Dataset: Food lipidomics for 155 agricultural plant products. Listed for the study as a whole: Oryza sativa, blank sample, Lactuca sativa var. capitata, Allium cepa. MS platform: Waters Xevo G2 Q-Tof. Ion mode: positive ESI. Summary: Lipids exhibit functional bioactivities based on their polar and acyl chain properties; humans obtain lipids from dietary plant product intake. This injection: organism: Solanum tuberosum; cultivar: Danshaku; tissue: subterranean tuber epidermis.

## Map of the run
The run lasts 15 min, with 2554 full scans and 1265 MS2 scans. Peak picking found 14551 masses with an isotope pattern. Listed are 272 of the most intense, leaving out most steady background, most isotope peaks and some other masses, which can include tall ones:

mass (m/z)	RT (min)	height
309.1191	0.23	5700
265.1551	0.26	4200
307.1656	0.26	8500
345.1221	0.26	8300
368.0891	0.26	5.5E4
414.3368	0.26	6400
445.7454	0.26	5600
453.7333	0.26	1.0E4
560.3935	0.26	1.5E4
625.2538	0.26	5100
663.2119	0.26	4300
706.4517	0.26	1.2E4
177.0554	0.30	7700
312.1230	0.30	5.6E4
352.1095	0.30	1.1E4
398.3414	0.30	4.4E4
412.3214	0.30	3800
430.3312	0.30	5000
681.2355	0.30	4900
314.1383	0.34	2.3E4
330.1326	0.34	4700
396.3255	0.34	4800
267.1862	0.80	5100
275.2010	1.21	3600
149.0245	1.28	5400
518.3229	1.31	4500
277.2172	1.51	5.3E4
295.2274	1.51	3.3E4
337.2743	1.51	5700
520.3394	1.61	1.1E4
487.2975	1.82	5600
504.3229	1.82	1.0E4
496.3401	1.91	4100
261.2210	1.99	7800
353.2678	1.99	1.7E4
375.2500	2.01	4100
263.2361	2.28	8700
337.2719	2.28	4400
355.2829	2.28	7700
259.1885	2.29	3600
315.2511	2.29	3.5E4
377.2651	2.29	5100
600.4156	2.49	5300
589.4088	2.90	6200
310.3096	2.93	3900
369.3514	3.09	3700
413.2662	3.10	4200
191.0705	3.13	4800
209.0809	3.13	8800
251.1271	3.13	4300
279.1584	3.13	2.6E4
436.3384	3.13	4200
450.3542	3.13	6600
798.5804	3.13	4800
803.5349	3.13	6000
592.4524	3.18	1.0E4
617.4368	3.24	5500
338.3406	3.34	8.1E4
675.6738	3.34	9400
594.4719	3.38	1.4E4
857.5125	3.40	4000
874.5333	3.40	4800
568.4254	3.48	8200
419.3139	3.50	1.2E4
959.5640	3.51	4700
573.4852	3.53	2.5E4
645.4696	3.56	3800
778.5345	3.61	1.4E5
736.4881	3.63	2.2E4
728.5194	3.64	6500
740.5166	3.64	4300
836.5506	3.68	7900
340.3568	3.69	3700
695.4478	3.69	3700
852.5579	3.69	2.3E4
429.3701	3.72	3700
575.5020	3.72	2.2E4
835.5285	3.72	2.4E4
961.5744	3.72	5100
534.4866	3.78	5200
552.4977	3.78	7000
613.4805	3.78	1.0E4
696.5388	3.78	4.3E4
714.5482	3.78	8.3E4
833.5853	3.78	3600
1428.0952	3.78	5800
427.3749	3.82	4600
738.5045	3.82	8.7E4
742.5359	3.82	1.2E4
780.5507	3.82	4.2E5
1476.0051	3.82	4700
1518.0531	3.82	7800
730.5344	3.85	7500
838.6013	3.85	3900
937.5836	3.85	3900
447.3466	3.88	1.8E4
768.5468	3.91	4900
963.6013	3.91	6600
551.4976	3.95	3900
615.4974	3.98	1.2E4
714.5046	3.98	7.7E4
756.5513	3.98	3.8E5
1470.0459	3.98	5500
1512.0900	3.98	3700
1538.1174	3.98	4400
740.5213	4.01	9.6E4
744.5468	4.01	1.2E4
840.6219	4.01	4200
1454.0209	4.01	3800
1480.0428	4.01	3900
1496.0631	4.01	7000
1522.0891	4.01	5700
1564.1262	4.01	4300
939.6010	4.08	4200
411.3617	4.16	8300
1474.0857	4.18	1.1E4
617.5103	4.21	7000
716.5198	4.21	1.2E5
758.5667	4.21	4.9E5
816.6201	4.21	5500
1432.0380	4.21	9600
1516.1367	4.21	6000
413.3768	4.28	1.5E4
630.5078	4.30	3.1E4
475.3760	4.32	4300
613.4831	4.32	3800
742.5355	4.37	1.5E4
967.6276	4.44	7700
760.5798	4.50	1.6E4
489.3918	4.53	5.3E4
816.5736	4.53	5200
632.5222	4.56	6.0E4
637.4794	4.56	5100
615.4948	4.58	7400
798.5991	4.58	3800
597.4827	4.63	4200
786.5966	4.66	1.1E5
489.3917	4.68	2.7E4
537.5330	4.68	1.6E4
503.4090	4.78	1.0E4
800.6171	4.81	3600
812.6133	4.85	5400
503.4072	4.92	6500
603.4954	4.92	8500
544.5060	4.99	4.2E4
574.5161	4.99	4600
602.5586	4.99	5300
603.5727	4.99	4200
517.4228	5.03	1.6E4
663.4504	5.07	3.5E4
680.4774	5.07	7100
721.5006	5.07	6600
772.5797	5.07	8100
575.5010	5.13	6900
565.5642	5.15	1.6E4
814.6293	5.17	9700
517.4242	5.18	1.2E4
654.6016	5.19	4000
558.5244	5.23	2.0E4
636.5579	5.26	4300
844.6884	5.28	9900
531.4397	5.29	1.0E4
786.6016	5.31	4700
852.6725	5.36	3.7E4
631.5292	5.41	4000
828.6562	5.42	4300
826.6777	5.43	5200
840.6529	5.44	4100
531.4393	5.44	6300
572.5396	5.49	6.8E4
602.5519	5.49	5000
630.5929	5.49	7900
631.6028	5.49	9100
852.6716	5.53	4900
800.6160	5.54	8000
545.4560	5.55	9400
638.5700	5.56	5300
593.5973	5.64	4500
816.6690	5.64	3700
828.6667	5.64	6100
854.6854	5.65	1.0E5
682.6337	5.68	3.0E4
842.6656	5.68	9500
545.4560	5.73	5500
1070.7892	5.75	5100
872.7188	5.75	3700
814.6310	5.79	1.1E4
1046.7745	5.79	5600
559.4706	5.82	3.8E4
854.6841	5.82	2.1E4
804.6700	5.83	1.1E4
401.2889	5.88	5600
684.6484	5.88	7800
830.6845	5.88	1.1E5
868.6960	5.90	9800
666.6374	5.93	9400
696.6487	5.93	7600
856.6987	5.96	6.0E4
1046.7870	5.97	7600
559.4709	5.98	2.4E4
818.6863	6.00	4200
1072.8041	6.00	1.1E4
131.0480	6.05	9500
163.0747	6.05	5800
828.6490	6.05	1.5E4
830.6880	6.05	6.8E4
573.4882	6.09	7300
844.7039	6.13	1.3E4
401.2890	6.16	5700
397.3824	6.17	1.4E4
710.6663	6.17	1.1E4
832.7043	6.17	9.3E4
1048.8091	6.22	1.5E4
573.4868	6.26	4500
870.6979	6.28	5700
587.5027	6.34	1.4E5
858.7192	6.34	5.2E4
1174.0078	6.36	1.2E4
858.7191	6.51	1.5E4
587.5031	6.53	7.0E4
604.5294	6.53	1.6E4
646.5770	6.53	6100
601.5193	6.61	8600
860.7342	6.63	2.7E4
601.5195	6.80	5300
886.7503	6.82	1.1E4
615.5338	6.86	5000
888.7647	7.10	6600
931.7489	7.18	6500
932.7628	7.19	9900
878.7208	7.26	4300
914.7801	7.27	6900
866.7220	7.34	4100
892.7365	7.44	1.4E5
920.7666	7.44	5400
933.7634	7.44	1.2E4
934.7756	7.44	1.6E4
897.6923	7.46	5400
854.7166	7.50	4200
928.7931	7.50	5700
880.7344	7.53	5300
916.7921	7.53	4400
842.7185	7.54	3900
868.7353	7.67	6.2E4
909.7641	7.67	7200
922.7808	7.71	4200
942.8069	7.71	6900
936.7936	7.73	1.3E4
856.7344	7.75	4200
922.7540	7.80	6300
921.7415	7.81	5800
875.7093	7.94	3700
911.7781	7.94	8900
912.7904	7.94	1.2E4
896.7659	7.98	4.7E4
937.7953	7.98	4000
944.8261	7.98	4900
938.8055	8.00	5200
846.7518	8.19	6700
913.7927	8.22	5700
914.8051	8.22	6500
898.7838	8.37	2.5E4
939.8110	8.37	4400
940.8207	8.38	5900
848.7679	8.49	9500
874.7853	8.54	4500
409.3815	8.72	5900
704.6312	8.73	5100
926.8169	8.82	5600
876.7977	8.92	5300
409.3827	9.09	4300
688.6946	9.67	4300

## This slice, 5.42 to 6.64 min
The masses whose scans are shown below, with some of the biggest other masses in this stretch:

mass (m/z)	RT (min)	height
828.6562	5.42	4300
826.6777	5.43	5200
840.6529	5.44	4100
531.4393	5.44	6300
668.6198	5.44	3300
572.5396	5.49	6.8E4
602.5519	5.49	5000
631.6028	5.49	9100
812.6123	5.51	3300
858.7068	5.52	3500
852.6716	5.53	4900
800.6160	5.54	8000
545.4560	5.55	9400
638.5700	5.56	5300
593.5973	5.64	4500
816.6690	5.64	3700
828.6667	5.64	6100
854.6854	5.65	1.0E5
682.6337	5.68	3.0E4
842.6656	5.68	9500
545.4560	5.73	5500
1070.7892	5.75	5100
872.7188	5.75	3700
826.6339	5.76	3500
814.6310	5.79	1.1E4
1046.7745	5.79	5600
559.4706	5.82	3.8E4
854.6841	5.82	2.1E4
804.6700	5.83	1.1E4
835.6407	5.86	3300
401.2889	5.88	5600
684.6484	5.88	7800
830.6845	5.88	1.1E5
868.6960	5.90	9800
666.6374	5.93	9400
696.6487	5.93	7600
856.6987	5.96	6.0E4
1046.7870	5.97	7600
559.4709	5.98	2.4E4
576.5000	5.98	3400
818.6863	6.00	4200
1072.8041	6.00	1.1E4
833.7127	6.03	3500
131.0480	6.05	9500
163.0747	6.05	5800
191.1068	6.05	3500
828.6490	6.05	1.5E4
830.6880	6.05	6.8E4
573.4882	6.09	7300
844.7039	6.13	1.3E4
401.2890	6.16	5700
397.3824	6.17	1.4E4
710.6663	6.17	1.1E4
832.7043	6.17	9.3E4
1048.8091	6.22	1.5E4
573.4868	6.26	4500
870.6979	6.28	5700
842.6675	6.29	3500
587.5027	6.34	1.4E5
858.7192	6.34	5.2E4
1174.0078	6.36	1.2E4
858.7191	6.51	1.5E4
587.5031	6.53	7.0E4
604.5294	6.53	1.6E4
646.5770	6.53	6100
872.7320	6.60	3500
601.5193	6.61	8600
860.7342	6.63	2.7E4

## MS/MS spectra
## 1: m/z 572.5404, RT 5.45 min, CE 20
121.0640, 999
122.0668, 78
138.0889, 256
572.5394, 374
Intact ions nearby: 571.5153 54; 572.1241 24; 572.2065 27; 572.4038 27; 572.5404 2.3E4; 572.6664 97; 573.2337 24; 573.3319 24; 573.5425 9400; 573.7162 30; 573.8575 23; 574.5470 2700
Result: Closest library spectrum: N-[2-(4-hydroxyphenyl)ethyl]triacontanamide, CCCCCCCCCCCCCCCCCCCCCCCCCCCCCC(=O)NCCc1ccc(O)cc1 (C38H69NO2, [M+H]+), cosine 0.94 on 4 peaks; too weak to name it.

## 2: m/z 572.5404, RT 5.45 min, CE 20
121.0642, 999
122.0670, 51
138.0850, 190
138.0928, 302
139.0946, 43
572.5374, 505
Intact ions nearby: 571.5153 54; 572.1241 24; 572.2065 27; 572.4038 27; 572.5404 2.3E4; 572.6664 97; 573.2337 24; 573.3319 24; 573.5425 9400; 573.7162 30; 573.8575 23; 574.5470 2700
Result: Fragment formulas: 138.0928 C8H12NO+, 121.0642 C8H9O+. [M+H]+ of C38H69NO2; probably N-[2-(4-hydroxyphenyl)ethyl]triacontanamide, CCCCCCCCCCCCCCCCCCCCCCCCCCCCCC(=O)NCCc1ccc(O)cc1 or a near isomer. (p = 0.84). Class: Phenols.
Possible structures for C38H69NO2 [M+H]+ (probability): N-[2-(4-hydroxyphenyl)ethyl]triacontanamide, CCCCCCCCCCCCCCCCCCCCCCCCCCCCCC(=O)NCCc1ccc(O)cc1 (0.21) | not listed (0.79)

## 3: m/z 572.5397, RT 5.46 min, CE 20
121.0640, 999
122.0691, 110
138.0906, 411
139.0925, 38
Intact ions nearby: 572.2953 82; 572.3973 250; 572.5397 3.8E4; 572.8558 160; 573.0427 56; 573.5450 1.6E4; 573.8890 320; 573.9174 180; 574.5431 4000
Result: Peaks explained: 138.0906 C8H12NO+, 121.0640 C8H9O+. [M+H]+ of C38H69NO2; probably N-[2-(4-hydroxyphenyl)ethyl]triacontanamide, CCCCCCCCCCCCCCCCCCCCCCCCCCCCCC(=O)NCCc1ccc(O)cc1 or a near isomer. (p = 0.85). Class: Phenols.
Possible structures for C38H69NO2 [M+H]+ (probability): N-[2-(4-hydroxyphenyl)ethyl]triacontanamide, CCCCCCCCCCCCCCCCCCCCCCCCCCCCCC(=O)NCCc1ccc(O)cc1 (0.21) | not listed (0.79)

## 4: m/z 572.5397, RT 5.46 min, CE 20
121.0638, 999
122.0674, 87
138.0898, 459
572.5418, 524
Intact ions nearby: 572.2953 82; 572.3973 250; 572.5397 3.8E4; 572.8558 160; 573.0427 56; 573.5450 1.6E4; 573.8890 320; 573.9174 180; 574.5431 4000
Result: Assigned ions: 138.0898 C8H12NO+, 121.0638 C8H9O+. [M+H]+ of C38H69NO2; probably N-[2-(4-hydroxyphenyl)ethyl]triacontanamide, CCCCCCCCCCCCCCCCCCCCCCCCCCCCCC(=O)NCCc1ccc(O)cc1 or a near isomer. (p = 0.85). Class: Phenols.
Possible structures for C38H69NO2 [M+H]+ (probability): N-[2-(4-hydroxyphenyl)ethyl]triacontanamide, CCCCCCCCCCCCCCCCCCCCCCCCCCCCCC(=O)NCCc1ccc(O)cc1 (0.21) | not listed (0.79)

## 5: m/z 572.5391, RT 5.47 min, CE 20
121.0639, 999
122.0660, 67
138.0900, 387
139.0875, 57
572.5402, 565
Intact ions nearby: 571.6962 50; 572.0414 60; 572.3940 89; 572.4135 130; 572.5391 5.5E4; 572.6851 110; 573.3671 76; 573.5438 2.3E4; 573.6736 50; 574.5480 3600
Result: Fragments: 138.0900 C8H12NO+, 121.0639 C8H9O+. [M+H]+ of C38H69NO2; probably N-[2-(4-hydroxyphenyl)ethyl]triacontanamide, CCCCCCCCCCCCCCCCCCCCCCCCCCCCCC(=O)NCCc1ccc(O)cc1 or a near isomer. (p = 0.85). Class: Phenols.
Possible structures for C38H69NO2 [M+H]+ (probability): N-[2-(4-hydroxyphenyl)ethyl]triacontanamide, CCCCCCCCCCCCCCCCCCCCCCCCCCCCCC(=O)NCCc1ccc(O)cc1 (0.21) | not listed (0.79)

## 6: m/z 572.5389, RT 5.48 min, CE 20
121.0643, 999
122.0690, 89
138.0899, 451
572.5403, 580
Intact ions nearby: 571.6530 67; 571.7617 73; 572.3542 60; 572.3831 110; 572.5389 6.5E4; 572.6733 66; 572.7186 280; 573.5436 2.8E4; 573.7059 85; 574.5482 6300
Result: Fragment formulas: 138.0899 C8H12NO+, 121.0643 C8H9O+. [M+H]+ of C38H69NO2; probably N-[2-(4-hydroxyphenyl)ethyl]triacontanamide, CCCCCCCCCCCCCCCCCCCCCCCCCCCCCC(=O)NCCc1ccc(O)cc1 or a near isomer. (p = 0.85). Class: Phenols.
Possible structures for C38H69NO2 [M+H]+ (probability): N-[2-(4-hydroxyphenyl)ethyl]triacontanamide, CCCCCCCCCCCCCCCCCCCCCCCCCCCCCC(=O)NCCc1ccc(O)cc1 (0.21) | not listed (0.79)

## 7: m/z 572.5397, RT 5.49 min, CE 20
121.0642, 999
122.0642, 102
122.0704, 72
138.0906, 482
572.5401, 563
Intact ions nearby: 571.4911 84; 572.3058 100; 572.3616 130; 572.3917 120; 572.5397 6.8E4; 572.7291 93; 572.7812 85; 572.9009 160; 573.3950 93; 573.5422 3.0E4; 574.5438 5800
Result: Assigned ions: 138.0906 C8H12NO+, 121.0642 C8H9O+. [M+H]+ of C38H69NO2; probably N-[2-(4-hydroxyphenyl)ethyl]triacontanamide, CCCCCCCCCCCCCCCCCCCCCCCCCCCCCC(=O)NCCc1ccc(O)cc1 or a near isomer. (p = 0.85). Class: Phenols.
Possible structures for C38H69NO2 [M+H]+ (probability): N-[2-(4-hydroxyphenyl)ethyl]triacontanamide, CCCCCCCCCCCCCCCCCCCCCCCCCCCCCC(=O)NCCc1ccc(O)cc1 (0.21) | not listed (0.79)

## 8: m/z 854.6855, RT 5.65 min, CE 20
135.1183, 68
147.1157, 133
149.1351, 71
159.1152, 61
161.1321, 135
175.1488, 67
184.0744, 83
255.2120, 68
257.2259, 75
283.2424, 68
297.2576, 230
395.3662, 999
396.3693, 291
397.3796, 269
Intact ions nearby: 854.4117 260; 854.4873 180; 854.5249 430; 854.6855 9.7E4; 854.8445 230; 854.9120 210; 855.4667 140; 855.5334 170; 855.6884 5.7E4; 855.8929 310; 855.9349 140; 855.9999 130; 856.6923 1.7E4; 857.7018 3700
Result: Assigned product ions: 397.3796 C29H49+, 395.3662 C29H47+. C53H92NO7+; most likely C53H88O7 as [M+NH4]+. No structure assigned. (p = 0.98). Class: Steroids and steroid derivatives.
Possible structures for C53H88O7 [M+NH4]+ (probability): CCCCCC=CCC=CCCCCCCCC(=O)OCC1OC(OC2CCC3(C)C(=CCC4C3CCC3(C)C(C(C)C=CC(CC)C(C)C)CCC43)C2)C(O)C(O)C1O (0.13) | CCCCCCC=CCC=CCCCCCCCC(=O)OCC1OC(OC2CCC3(C)C(=CCC4C3CCC3(C)C(C(C)C=CC(C)C(C)C)CCC43)C2)C(O)C(O)C1O (0.04) | not listed (0.83)

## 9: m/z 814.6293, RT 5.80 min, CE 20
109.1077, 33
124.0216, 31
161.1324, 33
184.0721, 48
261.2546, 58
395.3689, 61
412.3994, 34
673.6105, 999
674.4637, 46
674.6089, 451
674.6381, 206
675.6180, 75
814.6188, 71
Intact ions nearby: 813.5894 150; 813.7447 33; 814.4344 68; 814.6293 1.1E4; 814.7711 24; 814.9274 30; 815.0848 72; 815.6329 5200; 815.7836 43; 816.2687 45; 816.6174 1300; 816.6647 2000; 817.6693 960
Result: Peaks explained: 674.6089 C43H80NO4+, 395.3689 C29H47+. Fragments are those of a phosphatidylethanolamine. Mass fits PE 41:2, C46H88NO8P, as [M+H]+.

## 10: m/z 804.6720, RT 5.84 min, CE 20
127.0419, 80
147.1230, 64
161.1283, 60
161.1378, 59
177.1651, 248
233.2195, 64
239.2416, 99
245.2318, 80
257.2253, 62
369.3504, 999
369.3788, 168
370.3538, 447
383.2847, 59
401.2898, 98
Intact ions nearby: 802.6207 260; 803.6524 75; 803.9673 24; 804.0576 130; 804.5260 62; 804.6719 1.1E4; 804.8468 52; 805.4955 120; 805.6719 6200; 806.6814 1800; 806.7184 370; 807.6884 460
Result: Fragment formulas: 401.2898 C22H41O6+, 369.3504 C27H45+, 257.2253 C19H29+, 177.1651 C13H21+. [M+NH4]+ of C49H86O7; probably BBGL-I, CCCCCCCCCCCCCCCC(=O)OCC1OC(OC2CCC3(C)C(=CCC4C3CCC3(C)C(C(C)CCCC(C)C)CCC43)C2)C(O)C(O)C1O or a near isomer. (p = 0.82) Class: Steroids and steroid derivatives.

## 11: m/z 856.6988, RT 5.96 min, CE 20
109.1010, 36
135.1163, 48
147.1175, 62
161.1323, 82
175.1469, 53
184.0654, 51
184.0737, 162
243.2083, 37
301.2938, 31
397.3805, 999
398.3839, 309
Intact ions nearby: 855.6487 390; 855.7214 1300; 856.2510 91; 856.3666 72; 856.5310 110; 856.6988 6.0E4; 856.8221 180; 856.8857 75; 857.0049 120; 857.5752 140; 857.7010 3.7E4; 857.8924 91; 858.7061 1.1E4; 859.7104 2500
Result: Assigned product ions: 397.3805 C29H49+, 175.1469 C13H19+, 161.1323 C12H17+, 147.1175 C11H15+, 135.1163 C10H15+. Tentatively CCCCCC=CCC=CCCCCCCCC(=O)OCC1OC(OC2CCC3(C)C(=CCC4C3CCC3(C)C(C(C)CCC(CC)C(C)C)CCC43)C2)C(O)C(O)C1O or a related isomer (C53H90O7, [M+NH4]+). (p = 0.62) Class: Steroids and steroid derivatives.

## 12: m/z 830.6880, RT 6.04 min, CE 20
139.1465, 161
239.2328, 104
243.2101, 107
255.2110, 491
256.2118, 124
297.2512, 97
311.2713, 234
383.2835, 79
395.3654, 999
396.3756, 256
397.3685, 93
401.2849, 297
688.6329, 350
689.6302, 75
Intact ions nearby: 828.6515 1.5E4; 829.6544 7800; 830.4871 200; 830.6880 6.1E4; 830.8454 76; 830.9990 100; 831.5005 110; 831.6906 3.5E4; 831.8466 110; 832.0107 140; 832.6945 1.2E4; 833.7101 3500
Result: Peaks explained: 688.6329 C48H82NO+, 401.2849 C29H37O+, 395.3654 C29H47+, 255.2110 C19H27+. Composition C51H92NO7+; not identified further. (p = 1.00) Class: Steroids and steroid derivatives.

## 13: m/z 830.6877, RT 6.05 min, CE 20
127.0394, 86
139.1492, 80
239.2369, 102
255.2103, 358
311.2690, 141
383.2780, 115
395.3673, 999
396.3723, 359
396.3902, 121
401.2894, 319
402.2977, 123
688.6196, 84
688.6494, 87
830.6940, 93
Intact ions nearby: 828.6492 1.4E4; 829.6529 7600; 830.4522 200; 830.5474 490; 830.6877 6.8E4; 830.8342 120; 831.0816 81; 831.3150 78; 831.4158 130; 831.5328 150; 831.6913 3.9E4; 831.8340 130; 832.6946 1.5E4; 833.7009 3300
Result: Fragments: 395.3673 C29H47+, 255.2103 C19H27+. [M+NH4]+ of C51H88O7; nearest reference CCCCCCCCCCCCCCCC(=O)OCC1OC(OC2CCC3(C)C(=CCC4C3CCC3(C)C(C(C)C=CC(CC)C(C)C)CCC43)C2)C(O)C(O)C1O, or a close isomer. The spectrum does not place double bonds or branches. (Lipids and lipid-like molecules > Steroids and steroid derivatives)

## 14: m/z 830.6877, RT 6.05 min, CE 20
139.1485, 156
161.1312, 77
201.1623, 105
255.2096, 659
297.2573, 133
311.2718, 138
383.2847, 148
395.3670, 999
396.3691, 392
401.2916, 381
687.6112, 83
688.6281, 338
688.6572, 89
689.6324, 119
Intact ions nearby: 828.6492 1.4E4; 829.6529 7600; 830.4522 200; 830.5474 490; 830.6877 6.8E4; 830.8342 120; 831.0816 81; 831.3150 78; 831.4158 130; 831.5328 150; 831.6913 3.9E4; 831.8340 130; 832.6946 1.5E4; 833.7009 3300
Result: Fragments: 688.6281 C44H82NO4+, 401.2916 C22H41O6+, 395.3670 C29H47+, 311.2718 C23H35+, 255.2096 C19H27+, 139.1485 C10H19+. Composition C51H92NO7+; not identified further. (p = 1.00) Class: Steroids and steroid derivatives.

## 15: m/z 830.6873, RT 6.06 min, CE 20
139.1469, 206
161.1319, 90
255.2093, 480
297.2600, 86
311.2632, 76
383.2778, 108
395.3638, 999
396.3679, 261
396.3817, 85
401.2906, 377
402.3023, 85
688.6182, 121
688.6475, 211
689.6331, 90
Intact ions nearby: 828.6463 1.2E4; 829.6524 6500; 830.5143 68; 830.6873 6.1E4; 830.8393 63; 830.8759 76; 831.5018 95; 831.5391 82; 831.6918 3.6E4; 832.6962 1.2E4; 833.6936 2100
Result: Composition C51H92NO7+; not identified further. (p = 0.95) Class: Steroids and steroid derivatives.

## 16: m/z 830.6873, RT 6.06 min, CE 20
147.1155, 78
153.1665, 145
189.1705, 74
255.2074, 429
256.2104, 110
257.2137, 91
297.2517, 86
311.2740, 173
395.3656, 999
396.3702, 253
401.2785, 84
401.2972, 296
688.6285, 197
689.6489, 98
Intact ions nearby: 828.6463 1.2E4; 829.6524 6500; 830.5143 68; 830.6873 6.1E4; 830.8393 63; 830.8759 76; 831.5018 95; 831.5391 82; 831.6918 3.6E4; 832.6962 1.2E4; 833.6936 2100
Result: Fragments: 689.6489 C45H85O4+, 688.6285 C44H82NO4+, 395.3656 C29H47+, 311.2740 C23H35+, 147.1155 C11H15+. C51H92NO7+; most likely C51H88O7 as [M+NH4]+. No structure assigned. (p = 0.94) Class: Steroids and steroid derivatives.

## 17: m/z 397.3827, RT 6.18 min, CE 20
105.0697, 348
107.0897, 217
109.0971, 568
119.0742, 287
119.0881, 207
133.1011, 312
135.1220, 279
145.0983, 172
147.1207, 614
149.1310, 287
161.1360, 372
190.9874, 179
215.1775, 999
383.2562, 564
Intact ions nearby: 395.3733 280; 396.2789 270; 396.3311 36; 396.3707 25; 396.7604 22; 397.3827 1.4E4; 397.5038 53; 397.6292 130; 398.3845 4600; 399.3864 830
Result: Composition C29H49+; not identified further. Possibly formed in the source. Some main peaks are unassigned, so the spectrum may be mixed.

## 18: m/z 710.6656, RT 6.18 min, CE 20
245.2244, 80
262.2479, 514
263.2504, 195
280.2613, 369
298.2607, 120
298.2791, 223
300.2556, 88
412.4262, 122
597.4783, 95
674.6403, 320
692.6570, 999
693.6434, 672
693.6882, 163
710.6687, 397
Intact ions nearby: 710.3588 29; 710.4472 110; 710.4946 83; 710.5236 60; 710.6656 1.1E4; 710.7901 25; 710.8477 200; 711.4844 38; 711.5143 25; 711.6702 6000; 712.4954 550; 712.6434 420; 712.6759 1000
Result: Neutral losses: NH3 to 693.6434, H2O to 692.6570, 2 H2O to 674.6403. Assigned product ions: 693.6434 C44H85O5+, 692.6570 C44H86NO4+, 280.2613 C18H34NO+. Tentatively the lipid Cer 44:1;O4 (C44H87NO5, [M+H]+). (p = 0.56)

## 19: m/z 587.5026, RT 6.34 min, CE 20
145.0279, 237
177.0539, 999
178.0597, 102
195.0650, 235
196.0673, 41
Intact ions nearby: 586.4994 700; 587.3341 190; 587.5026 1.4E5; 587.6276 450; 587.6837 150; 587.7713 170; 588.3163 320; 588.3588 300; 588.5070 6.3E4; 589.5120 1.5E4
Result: Fragment formulas: 195.0650 C10H11O4+, 177.0539 C10H9O3+, 145.0279 C9H5O2+. Composition C38H67O4+; not identified further. (p = 0.99) Class: Cinnamic acids and derivatives.

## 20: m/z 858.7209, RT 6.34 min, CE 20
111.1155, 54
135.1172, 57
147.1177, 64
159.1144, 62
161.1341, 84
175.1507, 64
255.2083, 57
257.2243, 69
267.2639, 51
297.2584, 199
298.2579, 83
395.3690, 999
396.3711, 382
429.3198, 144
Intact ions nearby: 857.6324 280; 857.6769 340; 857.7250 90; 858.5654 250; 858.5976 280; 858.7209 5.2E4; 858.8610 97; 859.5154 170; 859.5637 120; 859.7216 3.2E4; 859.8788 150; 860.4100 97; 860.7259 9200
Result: Assigned product ions: 395.3690 C29H47+, 257.2243 C19H29+, 161.1341 C12H17+. Level 3: C53H92O7 | [M+NH4]+ | CCCCCCCCCCCCCCCCCC(=O)OCC1OC(OC2CCC3(C)C(=CCC4C3CCC3(C)C(C(C)C=CC(CC)C(C)C)CCC43)C2)C(O)C(O)C1O or isomer The spectrum does not place double bonds or branches. Belongs to Lipids and lipid-like molecules / Steroids and steroid derivatives.

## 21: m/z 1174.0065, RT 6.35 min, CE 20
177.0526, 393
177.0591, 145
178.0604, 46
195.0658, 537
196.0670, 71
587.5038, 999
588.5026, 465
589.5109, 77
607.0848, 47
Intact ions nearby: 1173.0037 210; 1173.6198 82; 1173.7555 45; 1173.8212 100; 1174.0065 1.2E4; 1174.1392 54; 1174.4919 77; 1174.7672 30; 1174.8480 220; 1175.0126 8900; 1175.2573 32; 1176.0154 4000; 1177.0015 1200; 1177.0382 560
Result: Composition C76H133O8+; not identified further. This ion alone may not settle the call. Some main peaks are unassigned, so the spectrum may be mixed.

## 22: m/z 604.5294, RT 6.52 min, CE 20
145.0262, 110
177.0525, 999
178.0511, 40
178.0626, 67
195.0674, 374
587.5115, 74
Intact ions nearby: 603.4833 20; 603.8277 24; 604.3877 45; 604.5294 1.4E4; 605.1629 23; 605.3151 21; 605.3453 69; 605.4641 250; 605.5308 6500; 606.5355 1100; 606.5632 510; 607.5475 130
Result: Composition C38H70NO4+; not identified further. This ion alone may not settle the call. Some main peaks are unassigned, so the spectrum may be mixed.

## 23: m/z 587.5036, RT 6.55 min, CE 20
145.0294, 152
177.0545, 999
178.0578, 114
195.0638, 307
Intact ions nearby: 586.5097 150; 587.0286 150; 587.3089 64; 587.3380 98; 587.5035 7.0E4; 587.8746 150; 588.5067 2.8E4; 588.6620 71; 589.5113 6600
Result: Fragments: 195.0638 C10H11O4+, 177.0545 C10H9O3+, 145.0294 C9H5O2+. Composition C38H67O4+; not identified further. (p = 0.99) Class: Cinnamic acids and derivatives.

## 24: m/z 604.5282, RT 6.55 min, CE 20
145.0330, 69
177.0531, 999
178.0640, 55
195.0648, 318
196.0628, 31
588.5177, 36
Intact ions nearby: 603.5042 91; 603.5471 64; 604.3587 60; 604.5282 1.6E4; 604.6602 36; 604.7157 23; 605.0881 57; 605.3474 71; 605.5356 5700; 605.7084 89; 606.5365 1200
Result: C38H70NO4+; most likely C38H66O4 as [M+NH4]+. No structure assigned. (p = 0.95). Class: Cinnamic acids and derivatives.
Possible structures for C38H66O4 [M+NH4]+ (probability): octacosyl (E)-3-(4-hydroxy-3-methoxyphenyl)prop-2-enoate, CCCCCCCCCCCCCCCCCCCCCCCCCCCCOC(=O)C=Cc1ccc(O)c(OC)c1 (0.46) | Erythrinasinate A, CCCCCCCCCCCCCCCCCCCCCCCCCCCCOC(=O)C=Cc1ccc(OC)c(O)c1 (0.04) | not listed (0.50)

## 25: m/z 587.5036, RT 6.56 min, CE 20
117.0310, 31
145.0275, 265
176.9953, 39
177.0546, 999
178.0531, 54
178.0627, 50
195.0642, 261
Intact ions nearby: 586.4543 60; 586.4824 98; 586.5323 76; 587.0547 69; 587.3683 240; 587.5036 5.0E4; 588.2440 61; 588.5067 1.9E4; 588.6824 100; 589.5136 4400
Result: Comes out with scan 24, and together they fit one molecule, C38H66O4, as [M+NH4]+ there and [M+H]+ here. That would make the ion C38H67O4+.

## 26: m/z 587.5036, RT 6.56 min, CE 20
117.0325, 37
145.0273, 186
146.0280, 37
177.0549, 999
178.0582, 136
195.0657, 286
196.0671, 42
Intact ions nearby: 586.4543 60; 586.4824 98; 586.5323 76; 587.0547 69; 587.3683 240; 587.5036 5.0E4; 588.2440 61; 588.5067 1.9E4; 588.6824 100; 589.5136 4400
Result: Elutes with scan 24, and the two masses fit one molecule, C38H66O4, as [M+NH4]+ there and [M+H]+ here. That would make the ion C38H67O4+.

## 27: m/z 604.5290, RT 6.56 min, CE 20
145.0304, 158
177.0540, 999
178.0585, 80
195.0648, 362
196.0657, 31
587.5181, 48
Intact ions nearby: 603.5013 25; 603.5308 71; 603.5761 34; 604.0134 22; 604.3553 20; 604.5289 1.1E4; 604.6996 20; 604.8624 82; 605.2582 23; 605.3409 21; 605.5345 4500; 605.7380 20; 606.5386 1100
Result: C38H70NO4+; most likely C38H66O4 as [M+NH4]+. No structure assigned. (p = 0.95). Class: Cinnamic acids and derivatives.
Possible structures for C38H66O4 [M+NH4]+ (probability): octacosyl (E)-3-(4-hydroxy-3-methoxyphenyl)prop-2-enoate, CCCCCCCCCCCCCCCCCCCCCCCCCCCCOC(=O)C=Cc1ccc(O)c(OC)c1 (0.46) | Erythrinasinate A, CCCCCCCCCCCCCCCCCCCCCCCCCCCCOC(=O)C=Cc1ccc(OC)c(O)c1 (0.04) | not listed (0.50)

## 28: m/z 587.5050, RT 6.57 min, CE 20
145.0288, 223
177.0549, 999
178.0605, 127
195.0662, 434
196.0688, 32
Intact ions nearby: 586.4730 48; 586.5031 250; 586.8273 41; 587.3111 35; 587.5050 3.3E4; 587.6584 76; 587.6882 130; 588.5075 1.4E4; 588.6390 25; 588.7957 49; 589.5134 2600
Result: Appears at about the same time as scan 24, and the two masses fit one molecule, C38H66O4, as [M+NH4]+ there and [M+H]+ here. That would make the ion C38H67O4+.

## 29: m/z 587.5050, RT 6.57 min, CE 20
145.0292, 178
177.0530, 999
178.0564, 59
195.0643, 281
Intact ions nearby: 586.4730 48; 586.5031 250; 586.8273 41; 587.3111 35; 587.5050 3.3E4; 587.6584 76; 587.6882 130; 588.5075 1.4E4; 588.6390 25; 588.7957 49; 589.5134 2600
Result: Elutes with scan 24, and together they fit one molecule, C38H66O4, as [M+NH4]+ there and [M+H]+ here. That would make the ion C38H67O4+.

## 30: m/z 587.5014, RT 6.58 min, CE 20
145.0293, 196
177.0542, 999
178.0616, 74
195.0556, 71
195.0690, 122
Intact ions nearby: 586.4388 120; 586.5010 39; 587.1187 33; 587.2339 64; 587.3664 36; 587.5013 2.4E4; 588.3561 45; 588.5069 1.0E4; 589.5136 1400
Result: Appears at about the same time as scan 24, and the two masses fit one molecule, C38H66O4, as [M+NH4]+ there and [M+H]+ here. That would make the ion C38H67O4+.

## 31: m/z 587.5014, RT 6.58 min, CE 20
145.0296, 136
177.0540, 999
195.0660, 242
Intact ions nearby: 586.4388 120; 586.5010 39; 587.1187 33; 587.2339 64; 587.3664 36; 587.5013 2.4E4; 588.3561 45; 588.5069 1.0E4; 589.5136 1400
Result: Appears at about the same time as scan 24, and the two masses fit one molecule, C38H66O4, as [M+NH4]+ there and [M+H]+ here. So this ion is probably C38H67O4+.

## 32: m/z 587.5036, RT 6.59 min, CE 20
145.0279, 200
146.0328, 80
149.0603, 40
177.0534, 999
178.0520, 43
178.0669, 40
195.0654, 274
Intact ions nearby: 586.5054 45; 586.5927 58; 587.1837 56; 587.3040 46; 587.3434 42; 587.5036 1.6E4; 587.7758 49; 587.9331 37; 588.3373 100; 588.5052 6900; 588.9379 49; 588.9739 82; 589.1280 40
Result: Appears at about the same time as scan 24, and the two masses fit one molecule, C38H66O4, as [M+NH4]+ there and [M+H]+ here. That would make the ion C38H67O4+.

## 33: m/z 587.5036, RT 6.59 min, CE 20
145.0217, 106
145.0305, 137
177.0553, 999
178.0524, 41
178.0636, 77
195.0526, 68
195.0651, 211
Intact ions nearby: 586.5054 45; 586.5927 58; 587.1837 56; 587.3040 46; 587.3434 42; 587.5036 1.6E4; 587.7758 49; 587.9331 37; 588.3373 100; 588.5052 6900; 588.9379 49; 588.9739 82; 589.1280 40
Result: Elutes with scan 24, and the two masses fit one molecule, C38H66O4, as [M+NH4]+ there and [M+H]+ here. The ion is then C38H67O4+.

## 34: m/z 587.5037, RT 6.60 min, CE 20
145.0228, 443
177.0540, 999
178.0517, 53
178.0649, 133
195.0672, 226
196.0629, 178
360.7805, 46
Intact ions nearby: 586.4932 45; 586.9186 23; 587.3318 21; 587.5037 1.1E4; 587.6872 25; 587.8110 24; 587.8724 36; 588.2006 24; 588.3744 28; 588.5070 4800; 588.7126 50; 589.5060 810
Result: Comes out with scan 24, and the two masses fit one molecule, C38H66O4, as [M+NH4]+ there and [M+H]+ here. That would make the ion C38H67O4+.

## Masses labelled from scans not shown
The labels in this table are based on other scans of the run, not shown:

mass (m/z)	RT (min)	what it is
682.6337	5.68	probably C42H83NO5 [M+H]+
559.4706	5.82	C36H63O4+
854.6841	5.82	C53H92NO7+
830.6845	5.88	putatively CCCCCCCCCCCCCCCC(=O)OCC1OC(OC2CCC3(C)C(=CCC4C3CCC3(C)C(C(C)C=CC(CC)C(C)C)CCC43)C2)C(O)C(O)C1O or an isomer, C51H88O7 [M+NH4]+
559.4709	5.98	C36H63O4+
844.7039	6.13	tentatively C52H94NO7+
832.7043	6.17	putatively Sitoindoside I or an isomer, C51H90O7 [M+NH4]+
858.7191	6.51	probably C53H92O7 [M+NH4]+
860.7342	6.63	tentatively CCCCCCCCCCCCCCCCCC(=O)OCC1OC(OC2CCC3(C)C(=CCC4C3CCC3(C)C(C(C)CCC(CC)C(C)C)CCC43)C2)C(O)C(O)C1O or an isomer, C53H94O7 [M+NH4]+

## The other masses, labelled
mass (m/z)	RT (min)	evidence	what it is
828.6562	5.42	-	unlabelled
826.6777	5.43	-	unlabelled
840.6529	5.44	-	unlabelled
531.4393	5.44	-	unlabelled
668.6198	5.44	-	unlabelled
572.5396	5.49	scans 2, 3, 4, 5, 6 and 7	likely N-[2-(4-hydroxyphenyl)ethyl]triacontanamide or an isomer, C38H69NO2 [M+H]+
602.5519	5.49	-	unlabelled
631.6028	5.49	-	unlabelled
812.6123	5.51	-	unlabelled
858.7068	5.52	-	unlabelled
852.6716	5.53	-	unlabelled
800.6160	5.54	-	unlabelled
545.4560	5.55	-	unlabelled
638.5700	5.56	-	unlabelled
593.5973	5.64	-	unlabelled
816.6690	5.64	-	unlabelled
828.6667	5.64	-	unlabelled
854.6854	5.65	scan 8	probably C53H88O7 [M+NH4]+
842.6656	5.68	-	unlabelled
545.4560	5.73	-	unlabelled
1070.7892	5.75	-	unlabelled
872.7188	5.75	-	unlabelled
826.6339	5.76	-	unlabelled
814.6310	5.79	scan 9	PE 41:2, C46H88NO8P [M+H]+
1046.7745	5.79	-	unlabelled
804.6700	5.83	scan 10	likely BBGL-I or an isomer, C49H86O7 [M+NH4]+
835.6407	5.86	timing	probably [M+Na]+ of the molecule that gives 830.6845 (C51H88O7)
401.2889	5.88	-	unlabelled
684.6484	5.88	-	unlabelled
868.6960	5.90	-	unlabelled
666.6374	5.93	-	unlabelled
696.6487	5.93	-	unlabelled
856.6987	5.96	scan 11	tentatively CCCCCC=CCC=CCCCCCCCC(=O)OCC1OC(OC2CCC3(C)C(=CCC4C3CCC3(C)C(C(C)CCC(CC)C(C)C)CCC43)C2)C(O)C(O)C1O or an isomer, C53H90O7 [M+NH4]+
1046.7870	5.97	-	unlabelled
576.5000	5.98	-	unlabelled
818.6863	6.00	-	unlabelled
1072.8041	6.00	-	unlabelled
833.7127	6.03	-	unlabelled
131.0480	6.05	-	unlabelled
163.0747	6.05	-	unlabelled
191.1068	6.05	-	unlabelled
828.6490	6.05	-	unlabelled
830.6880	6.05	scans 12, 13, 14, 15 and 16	tentatively CCCCCCCCCCCCCCCC(=O)OCC1OC(OC2CCC3(C)C(=CCC4C3CCC3(C)C(C(C)C=CC(CC)C(C)C)CCC43)C2)C(O)C(O)C1O or an isomer, C51H88O7 [M+NH4]+
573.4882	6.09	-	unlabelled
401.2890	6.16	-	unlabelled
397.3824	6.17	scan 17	probably C29H49+ (the spectrum may be mixed)
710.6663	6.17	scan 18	tentatively Cer 44:1;O4, C44H87NO5 [M+H]+
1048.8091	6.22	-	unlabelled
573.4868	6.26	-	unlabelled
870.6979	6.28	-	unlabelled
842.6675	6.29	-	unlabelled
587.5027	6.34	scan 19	C38H67O4+
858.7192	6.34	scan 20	tentatively CCCCCCCCCCCCCCCCCC(=O)OCC1OC(OC2CCC3(C)C(=CCC4C3CCC3(C)C(C(C)C=CC(CC)C(C)C)CCC43)C2)C(O)C(O)C1O or an isomer, C53H92O7 [M+NH4]+
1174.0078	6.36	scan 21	probably C76H133O8+ (the spectrum may be mixed)
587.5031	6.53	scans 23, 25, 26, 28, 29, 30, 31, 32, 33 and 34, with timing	probably [M+H]+ of the molecule that gives 604.5294 (C38H66O4)
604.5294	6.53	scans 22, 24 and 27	probably C38H66O4 [M+NH4]+
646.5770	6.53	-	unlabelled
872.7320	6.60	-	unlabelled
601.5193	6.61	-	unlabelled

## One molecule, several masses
- At 5.88 min, 2 masses probably come from one molecule, putatively CCCCCCCCCCCCCCCC(=O)OCC1OC(OC2CCC3(C)C(=CCC4C3CCC3(C)C(C(C)C=CC(CC)C(C)C)CCC43)C2)C(O)C(O)C1O or an isomer (C51H88O7): 830.6845 [M+NH4]+ and 835.6407 [M+Na]+.
- At 6.53 min, 2 masses probably come from one molecule, C38H66O4: 604.5294 [M+NH4]+ and 587.5031 [M+H]+.